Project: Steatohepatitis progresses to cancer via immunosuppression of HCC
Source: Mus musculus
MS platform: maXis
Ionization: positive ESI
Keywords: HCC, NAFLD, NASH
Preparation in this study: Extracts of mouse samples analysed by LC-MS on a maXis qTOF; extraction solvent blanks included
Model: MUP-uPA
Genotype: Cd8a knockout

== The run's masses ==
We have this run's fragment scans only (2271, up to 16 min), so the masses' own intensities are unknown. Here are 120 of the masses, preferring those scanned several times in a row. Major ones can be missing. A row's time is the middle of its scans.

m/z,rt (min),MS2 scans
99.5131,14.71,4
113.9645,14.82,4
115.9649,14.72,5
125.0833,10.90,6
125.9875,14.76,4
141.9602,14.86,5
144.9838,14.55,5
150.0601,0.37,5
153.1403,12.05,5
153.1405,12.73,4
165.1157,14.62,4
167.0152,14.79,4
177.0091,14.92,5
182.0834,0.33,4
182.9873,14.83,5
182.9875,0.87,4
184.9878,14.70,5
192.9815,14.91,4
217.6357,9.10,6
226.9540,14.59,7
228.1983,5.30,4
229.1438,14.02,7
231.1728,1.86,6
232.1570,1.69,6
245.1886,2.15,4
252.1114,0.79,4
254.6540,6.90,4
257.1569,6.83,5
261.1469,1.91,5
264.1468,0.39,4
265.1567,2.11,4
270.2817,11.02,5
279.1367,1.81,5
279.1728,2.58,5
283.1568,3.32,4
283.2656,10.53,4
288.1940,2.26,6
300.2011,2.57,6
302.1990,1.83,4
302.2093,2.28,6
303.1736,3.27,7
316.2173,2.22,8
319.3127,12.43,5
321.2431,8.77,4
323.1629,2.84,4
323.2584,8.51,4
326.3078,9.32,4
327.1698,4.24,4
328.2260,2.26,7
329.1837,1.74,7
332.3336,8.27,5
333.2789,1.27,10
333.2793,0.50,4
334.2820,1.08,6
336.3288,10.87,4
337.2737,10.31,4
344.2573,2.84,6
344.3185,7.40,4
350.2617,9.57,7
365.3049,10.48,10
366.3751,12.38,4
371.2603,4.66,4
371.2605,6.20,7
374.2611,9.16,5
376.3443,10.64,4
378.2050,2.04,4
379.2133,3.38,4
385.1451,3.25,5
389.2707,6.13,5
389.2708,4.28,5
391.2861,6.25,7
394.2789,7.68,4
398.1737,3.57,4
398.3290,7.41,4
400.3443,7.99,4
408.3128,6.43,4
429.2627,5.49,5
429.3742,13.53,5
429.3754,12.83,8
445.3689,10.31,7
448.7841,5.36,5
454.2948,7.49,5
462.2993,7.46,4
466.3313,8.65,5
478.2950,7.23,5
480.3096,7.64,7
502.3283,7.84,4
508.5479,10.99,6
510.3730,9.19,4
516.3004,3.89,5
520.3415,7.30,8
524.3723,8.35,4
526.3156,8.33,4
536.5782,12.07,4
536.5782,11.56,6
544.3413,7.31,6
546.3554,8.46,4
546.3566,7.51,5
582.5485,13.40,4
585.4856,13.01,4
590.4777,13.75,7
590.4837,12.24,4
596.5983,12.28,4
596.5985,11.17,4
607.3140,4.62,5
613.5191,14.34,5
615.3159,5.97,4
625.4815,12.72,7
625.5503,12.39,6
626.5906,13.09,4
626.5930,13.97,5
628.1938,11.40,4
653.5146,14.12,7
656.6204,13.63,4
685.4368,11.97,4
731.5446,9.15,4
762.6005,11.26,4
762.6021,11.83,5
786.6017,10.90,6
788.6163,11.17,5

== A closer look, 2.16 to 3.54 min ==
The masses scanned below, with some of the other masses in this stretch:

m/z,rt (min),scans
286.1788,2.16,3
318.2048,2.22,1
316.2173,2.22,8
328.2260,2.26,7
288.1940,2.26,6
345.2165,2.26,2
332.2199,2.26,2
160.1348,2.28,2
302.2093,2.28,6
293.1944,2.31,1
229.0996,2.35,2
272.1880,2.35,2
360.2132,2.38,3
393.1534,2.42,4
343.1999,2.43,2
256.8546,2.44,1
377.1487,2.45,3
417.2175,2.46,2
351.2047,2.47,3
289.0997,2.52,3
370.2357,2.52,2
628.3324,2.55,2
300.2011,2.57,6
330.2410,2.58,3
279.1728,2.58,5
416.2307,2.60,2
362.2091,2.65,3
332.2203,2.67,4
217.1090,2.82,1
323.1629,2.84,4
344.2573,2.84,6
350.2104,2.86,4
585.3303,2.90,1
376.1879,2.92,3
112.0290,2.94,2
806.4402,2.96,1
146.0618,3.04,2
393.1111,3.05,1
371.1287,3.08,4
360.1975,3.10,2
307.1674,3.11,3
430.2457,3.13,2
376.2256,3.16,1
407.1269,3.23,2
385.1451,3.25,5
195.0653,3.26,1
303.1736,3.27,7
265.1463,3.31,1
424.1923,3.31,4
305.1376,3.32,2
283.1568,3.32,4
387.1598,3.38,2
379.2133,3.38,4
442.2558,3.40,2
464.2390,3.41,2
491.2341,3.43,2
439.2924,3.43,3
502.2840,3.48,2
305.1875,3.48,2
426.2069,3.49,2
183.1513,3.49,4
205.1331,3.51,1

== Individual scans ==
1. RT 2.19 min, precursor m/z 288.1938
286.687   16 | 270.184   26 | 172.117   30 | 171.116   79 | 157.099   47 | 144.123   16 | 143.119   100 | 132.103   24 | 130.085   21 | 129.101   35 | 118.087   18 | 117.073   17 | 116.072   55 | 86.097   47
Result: Likely formula C13H25N3O4 ([M+H]+, ion C13H26N3O4+). A better scan would help confirm this. Estimated probability 0.75.
Chance of each structure for C13H25N3O4 [M+H]+:
10% Ile-Gly-Val, CCC(C)C(N)C(=O)NCC(=O)NC(C(=O)O)C(C)C
6% Gly-Ile-Val, CCC(C)C(NC(=O)CN)C(=O)NC(C(=O)O)C(C)C
4% Gly-Leu-Val, CC(C)CC(NC(=O)CN)C(=O)NC(C(=O)O)C(C)C
4% Leu-Gly-Val, CC(C)CC(N)C(=O)NCC(=O)NC(C(=O)O)C(C)C
76% not listed
Peaks:
86.097 = C5H12N+
116.072 = C5H10NO2+ (loss of C8H16N2O2)
118.087 = C5H12NO2+ (loss of C8H14N2O2)
129.101 = C6H13N2O+ (loss of C7H13NO3)
130.085 = C6H12NO2+ (loss of C7H14N2O2)
132.103 = C6H14NO2+ (loss of C7H12N2O2)
143.119 = C7H15N2O+ (loss of C6H11NO3)

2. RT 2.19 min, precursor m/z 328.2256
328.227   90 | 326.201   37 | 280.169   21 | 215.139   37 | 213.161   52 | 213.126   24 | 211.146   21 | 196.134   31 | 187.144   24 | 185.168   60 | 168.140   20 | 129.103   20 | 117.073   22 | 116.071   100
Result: Small ions: 168.140 C10H18NO+, 116.071 C5H10NO2+.

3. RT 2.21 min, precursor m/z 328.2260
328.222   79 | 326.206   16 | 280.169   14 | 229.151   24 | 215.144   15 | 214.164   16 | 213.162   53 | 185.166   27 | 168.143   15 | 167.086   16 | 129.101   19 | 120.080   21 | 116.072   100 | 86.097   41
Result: Tentative composition C16H30N3O4+. Estimated probability 0.56.
Chance of each structure for C16H29N3O4 [M+H]+:
14% Ile-Val-Pro, CCC(C)C(N)C(=O)NC(C(=O)N1CCCC1C(=O)O)C(C)C
11% Leu-Val-Pro, CC(C)CC(N)C(=O)NC(C(=O)N1CCCC1C(=O)O)C(C)C
8% Val-Leu-Pro, CC(C)CC(NC(=O)C(N)C(C)C)C(=O)N1CCCC1C(=O)O
8% Val-Ile-Pro, CCC(C)C(NC(=O)C(N)C(C)C)C(=O)N1CCCC1C(=O)O
59% not listed
Peaks:
86.097 = C5H12N+
116.072 = C5H10NO2+
120.080 = C8H10N+
129.101 = C6H13N2O+ (loss of C10H17NO3)
167.086 = C13H11+
185.166 = C10H21N2O+ (loss of C6H9NO3)
213.162 = C11H21N2O2+ (loss of C5H9NO2)
215.144 = C15H19O+
328.222 = precursor

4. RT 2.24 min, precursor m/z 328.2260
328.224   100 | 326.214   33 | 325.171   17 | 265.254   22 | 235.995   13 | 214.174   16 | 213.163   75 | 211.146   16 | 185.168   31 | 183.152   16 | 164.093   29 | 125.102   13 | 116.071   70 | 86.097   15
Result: The ion is C16H30N3O4+. A better scan would help confirm this.

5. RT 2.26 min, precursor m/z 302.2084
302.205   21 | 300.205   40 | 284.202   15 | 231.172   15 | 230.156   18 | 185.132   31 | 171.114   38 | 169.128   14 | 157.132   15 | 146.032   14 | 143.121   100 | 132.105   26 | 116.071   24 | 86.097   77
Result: Likely formula C14H27N3O4 ([M+H]+, ion C14H28N3O4+).

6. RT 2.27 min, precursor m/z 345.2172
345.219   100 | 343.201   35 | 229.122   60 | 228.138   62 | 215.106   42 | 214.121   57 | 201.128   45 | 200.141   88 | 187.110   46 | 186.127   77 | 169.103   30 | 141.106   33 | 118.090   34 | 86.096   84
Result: Small ions: 86.096 C5H12N+.

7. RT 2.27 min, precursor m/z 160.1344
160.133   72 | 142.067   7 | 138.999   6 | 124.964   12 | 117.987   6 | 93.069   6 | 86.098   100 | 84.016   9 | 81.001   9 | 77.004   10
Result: Tentative composition C8H18NO2+. Estimated probability 0.73.
Peaks:
86.098 = C5H12N+ (loss of C3H6O2)
93.069 = C7H9+
160.133 = precursor

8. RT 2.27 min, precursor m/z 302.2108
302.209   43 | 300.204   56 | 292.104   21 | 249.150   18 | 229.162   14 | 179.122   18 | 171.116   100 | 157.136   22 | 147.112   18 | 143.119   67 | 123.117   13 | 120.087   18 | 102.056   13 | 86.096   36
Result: The ion is C14H28N3O4+. A better scan would help confirm this.

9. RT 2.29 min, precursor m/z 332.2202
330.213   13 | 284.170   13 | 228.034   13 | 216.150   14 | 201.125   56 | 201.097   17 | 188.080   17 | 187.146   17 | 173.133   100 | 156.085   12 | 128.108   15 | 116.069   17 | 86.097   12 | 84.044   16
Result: Likely formula C15H29N3O5 ([M+H]+, ion C15H30N3O5+). A better scan would help confirm this. Estimated probability 0.71.
Chance of each structure for C15H29N3O5 [M+H]+:
9% Thr-Val-Leu, CC(C)CC(NC(=O)C(NC(=O)C(N)C(C)O)C(C)C)C(=O)O
7% Ser-Ile-Ile, CCC(C)C(NC(=O)C(NC(=O)C(N)CO)C(C)CC)C(=O)O
7% Ser-Ile-Leu, CCC(C)C(NC(=O)C(N)CO)C(=O)NC(CC(C)C)C(=O)O
7% Ser-Leu-Leu, CC(C)CC(NC(=O)C(CC(C)C)NC(=O)C(N)CO)C(=O)O
4% Ser-Leu-Ile, CCC(C)C(NC(=O)C(CC(C)C)NC(=O)C(N)CO)C(=O)O
66% not listed
Peaks:
84.044 = C4H6NO+
86.097 = C5H12N+
116.069 = C5H10NO2+
128.108 = C7H14NO+
173.133 = C13H17+
187.146 = C14H19+
216.150 = C13H18N3+

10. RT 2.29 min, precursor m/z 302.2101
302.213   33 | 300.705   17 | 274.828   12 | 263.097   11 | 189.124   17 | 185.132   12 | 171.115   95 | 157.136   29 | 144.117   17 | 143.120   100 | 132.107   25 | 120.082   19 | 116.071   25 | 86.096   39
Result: The ion is C14H28N3O4+. A better scan would help confirm this.

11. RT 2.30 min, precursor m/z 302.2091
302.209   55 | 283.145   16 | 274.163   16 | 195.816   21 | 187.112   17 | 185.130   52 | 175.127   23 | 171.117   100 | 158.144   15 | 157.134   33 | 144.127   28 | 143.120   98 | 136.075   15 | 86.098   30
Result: The ion is C14H28N3O4+. A better scan would help confirm this.

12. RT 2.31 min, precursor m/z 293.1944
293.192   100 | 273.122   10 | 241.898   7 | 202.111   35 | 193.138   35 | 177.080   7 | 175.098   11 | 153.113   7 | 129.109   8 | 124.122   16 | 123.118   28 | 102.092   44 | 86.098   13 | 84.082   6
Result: Small ions: 86.098 C5H12N+, 84.082 C5H10N+.

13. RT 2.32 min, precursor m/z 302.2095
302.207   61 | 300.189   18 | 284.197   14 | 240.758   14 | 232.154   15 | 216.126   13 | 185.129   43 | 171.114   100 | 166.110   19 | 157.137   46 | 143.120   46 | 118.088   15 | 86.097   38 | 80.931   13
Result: Likely formula C14H27N3O4 ([M+H]+, ion C14H28N3O4+). A better scan would help confirm this. Estimated probability 0.90.
Chance of each structure for C14H27N3O4 [M+H]+:
16% Ala-Leu-Val, CC(C)CC(NC(=O)C(C)N)C(=O)NC(C(=O)O)C(C)C
8% Ala-Ile-Val, CCC(C)C(NC(=O)C(C)N)C(=O)NC(C(=O)O)C(C)C
3% Ala-Val-Leu, CC(C)CC(NC(=O)C(NC(=O)C(C)N)C(C)C)C(=O)O
73% not listed
Peaks:
86.097 = C5H12N+
118.088 = C5H12NO2+ (loss of C9H16N2O2)
171.114 = C8H15N2O2+ (loss of C6H13NO2)
185.129 = C9H17N2O2+ (loss of C5H11NO2)
232.154 = C11H22NO4+ (loss of C3H6N2)
284.197 = C14H26N3O3+ (loss of H2O)
302.207 = precursor

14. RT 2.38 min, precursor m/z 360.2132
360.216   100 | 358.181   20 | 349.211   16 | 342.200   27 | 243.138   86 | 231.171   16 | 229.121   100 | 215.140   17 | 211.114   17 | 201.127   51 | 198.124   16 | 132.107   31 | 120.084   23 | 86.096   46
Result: Likely formula C16H29N3O6 ([M+H]+, ion C16H30N3O6+). A better scan would help confirm this. Estimated probability 0.88.
Peaks:
86.096 = C5H12N+
198.124 = C9H16N3O2+ (loss of C7H14O4)
201.127 = C14H17O+
211.114 = C15H15O+
215.140 = C10H19N2O3+ (loss of C6H11NO3)
229.121 = C15H17O2+
231.171 = C11H23N2O3+ (loss of C5H7NO3)
342.200 = C16H28N3O5+ (loss of H2O)
360.216 = precursor

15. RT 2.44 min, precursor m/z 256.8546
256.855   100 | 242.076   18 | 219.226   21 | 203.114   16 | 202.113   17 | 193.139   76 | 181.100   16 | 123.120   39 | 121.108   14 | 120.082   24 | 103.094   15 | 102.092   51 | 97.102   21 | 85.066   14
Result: Unassigned.

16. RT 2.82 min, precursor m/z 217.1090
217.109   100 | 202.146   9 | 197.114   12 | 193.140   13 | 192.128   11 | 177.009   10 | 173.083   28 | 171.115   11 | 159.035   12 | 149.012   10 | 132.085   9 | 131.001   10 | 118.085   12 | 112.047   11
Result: No annotation.

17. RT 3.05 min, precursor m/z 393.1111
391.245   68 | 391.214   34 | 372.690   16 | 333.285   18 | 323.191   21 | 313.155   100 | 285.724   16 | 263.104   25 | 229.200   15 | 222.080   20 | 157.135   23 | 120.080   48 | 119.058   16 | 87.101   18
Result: Losses from the precursor: SO3 to 313.155. Small ions: 157.135 C8H17N2O+.

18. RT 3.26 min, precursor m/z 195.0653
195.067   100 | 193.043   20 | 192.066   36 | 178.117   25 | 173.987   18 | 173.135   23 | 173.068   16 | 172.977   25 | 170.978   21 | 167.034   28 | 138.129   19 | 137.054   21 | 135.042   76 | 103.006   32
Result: Losses from the precursor: C2H4 to 167.034, C2H4O2 to 135.042.

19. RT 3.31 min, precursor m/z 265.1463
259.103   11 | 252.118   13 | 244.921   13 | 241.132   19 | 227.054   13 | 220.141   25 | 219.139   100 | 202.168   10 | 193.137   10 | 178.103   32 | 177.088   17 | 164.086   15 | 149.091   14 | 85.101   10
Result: Tentative composition C15H21O4+. A better scan would help confirm this. Much of the strong signal is not assigned to this ion.

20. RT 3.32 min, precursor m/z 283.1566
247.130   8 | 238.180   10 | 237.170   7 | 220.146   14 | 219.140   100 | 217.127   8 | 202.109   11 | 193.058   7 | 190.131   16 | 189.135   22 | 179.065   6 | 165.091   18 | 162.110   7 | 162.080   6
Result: Tentative composition C15H23O5+. Estimated probability 0.68.
Chance of each structure for C15H22O5 [M+H]+:
26% artemisinin, CC1CCC2C(C)C(=O)OC3OC4(C)CCC1C32OO4
74% not listed
Peaks:
165.091 = C10H13O2+ (loss of C5H10O3)
219.140 = C14H19O2+ (loss of CH2O2 + H2O)

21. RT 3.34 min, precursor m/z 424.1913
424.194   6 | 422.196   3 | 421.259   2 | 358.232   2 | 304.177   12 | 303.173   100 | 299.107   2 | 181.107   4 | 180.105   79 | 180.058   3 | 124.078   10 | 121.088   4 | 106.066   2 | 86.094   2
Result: No annotation.

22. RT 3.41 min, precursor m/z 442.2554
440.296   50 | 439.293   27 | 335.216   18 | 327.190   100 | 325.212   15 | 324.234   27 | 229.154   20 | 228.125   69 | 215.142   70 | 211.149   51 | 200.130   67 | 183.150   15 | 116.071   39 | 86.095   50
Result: Tentatively COC(=O)CCC(=O)NC(CC(C)C)C(=O)NC(C(=O)N1CCCC1C(=O)O)C(C)C or a related isomer (C21H35N3O7, [M+H]+). Estimated probability 0.51. Class: Carboxylic acids and derivatives.
Chance of each structure for C21H35N3O7 [M+H]+:
11% COC(=O)CCC(=O)NC(CC(C)C)C(=O)NC(C(=O)N1CCCC1C(=O)O)C(C)C
3% CC(C)CC(NC(=O)CCCC(=O)O)C(=O)NC(C(=O)N1CCCC1C(=O)O)C(C)C (in silico)
86% not listed
Peaks:
116.071 = C5H10NO2+
183.150 = C10H19N2O+
211.149 = C16H19+
215.142 = C15H19O+
229.154 = C11H21N2O3+
325.212 = C17H29N2O4+ (loss of C4H7NO3)
327.190 = C16H27N2O5+ (loss of C5H9NO2)
335.216 = C15H31N2O6+ (loss of C6H5NO)

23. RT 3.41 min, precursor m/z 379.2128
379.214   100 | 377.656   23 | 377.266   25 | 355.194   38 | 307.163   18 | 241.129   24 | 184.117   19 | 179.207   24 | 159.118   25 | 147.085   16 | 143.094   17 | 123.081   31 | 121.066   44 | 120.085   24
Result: Tentative composition C21H31O6+. A better scan would help confirm this. Much of the strong signal is not assigned to this ion.

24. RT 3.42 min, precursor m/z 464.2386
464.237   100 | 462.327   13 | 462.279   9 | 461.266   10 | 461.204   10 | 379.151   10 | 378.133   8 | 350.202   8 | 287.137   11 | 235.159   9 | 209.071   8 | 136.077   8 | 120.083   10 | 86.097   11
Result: Appears at about the same time as scan 22, and the two masses fit one molecule, C21H35N3O7, as [M+H]+ there and [M+Na]+ here. So this ion is probably C21H35N3NaO7+.

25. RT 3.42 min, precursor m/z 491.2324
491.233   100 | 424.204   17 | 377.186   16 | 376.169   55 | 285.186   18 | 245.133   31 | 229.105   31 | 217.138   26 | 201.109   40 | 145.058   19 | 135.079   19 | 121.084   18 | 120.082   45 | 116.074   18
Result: Tentative composition C24H35N4O5S+. A better scan would help confirm this. Estimated probability 0.73.
Peaks:
120.082 = C8H10N+
217.138 = C10H21N2OS+
376.169 = C19H26N3O3S+ (loss of C5H9NO2)
491.233 = precursor

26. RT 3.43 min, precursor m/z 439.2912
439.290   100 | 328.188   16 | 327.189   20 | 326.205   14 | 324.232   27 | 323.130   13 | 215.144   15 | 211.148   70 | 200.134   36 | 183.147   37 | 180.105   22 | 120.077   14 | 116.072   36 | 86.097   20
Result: Likely formula C22H38N4O5 ([M+H]+, ion C22H39N4O5+). A better scan would help confirm this. Estimated probability 0.90.
Peaks:
86.097 = C5H12N+
116.072 = C5H10NO2+
120.077 = C3H10N3O2+
183.147 = C10H19N2O+
211.148 = C16H19+
215.144 = C15H19O+
326.205 = C16H28N3O4+ (loss of C6H11NO)
327.189 = C16H27N2O5+ (loss of C6H12N2)
439.290 = precursor

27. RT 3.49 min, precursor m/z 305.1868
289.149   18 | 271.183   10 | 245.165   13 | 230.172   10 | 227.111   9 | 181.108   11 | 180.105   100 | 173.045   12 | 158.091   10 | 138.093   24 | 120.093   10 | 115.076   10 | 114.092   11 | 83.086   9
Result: Losses from the precursor: C2H4O2 to 245.165. Small ions: 138.093 C8H12NO+, 83.086 C6H11+.

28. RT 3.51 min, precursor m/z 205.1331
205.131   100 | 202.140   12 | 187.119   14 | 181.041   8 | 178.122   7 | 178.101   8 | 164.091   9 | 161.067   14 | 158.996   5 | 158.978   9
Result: Tentative composition C10H18N2NaO+. A better scan would help confirm this. Estimated probability 0.81.
Peaks:
161.067 = C7H10N2NaO+ (loss of C3H8)
178.122 = C9H17NNaO+ (loss of HCN)
187.119 = C10H16N2Na+ (loss of H2O)
205.131 = precursor

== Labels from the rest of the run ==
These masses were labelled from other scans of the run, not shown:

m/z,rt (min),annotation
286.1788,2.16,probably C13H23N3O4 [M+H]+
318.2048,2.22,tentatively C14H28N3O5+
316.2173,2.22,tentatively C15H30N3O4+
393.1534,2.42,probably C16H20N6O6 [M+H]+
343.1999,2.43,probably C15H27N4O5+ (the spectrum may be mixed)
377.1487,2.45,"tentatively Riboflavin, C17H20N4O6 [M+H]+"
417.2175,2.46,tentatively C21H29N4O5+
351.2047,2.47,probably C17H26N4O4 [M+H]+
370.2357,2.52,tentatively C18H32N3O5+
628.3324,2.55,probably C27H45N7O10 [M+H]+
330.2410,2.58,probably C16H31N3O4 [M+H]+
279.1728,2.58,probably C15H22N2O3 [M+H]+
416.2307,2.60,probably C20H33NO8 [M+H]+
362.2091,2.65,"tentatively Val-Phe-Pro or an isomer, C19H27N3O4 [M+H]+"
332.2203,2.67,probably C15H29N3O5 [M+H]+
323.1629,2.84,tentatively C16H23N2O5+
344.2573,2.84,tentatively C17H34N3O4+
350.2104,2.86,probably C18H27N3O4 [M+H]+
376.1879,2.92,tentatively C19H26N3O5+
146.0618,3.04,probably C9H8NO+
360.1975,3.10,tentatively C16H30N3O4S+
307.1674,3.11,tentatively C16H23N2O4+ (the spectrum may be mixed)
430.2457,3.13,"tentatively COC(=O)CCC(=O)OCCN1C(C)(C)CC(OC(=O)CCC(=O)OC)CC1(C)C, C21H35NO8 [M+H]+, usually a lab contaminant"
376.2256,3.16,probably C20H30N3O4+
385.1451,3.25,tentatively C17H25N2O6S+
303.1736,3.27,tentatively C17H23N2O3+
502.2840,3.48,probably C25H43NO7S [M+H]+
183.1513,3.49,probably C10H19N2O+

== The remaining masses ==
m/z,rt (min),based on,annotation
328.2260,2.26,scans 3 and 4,tentatively C16H30N3O4+
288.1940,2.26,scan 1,probably C13H25N3O4 [M+H]+
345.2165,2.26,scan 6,unknown
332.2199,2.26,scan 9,probably C15H29N3O5 [M+H]+
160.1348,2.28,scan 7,tentatively C8H18NO2+
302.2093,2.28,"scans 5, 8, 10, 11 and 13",probably C14H27N3O4 [M+H]+
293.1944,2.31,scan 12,unknown
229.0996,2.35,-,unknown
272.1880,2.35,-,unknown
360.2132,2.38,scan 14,probably C16H29N3O6 [M+H]+
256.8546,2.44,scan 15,unknown
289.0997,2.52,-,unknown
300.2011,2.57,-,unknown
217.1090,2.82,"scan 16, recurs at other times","unknown (perhaps background, or a peak's tail)"
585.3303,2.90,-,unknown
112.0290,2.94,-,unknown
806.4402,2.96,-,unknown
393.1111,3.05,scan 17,unknown
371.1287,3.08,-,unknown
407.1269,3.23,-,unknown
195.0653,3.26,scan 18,unknown
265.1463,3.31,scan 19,tentatively C15H21O4+ (the spectrum may be mixed)
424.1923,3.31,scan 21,unknown
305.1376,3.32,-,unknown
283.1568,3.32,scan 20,tentatively C15H23O5+
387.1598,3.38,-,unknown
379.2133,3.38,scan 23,tentatively C21H31O6+ (the spectrum may be mixed)
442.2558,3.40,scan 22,"tentatively COC(=O)CCC(=O)NC(CC(C)C)C(=O)NC(C(=O)N1CCCC1C(=O)O)C(C)C or an isomer, C21H35N3O7 [M+H]+"
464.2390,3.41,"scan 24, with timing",probably [M+Na]+ of the molecule that gives 442.2558 (C21H35N3O7)
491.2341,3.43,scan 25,tentatively C24H35N4O5S+
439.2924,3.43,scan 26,probably C22H38N4O5 [M+H]+
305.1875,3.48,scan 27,unknown
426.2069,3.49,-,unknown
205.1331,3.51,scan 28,tentatively C10H18N2NaO+

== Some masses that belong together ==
- At 3.40 min, 2 masses probably come from one molecule, tentatively COC(=O)CCC(=O)NC(CC(C)C)C(=O)NC(C(=O)N1CCCC1C(=O)O)C(C)C or an isomer (C21H35N3O7): 442.2558 [M+H]+ and 464.2390 [M+Na]+.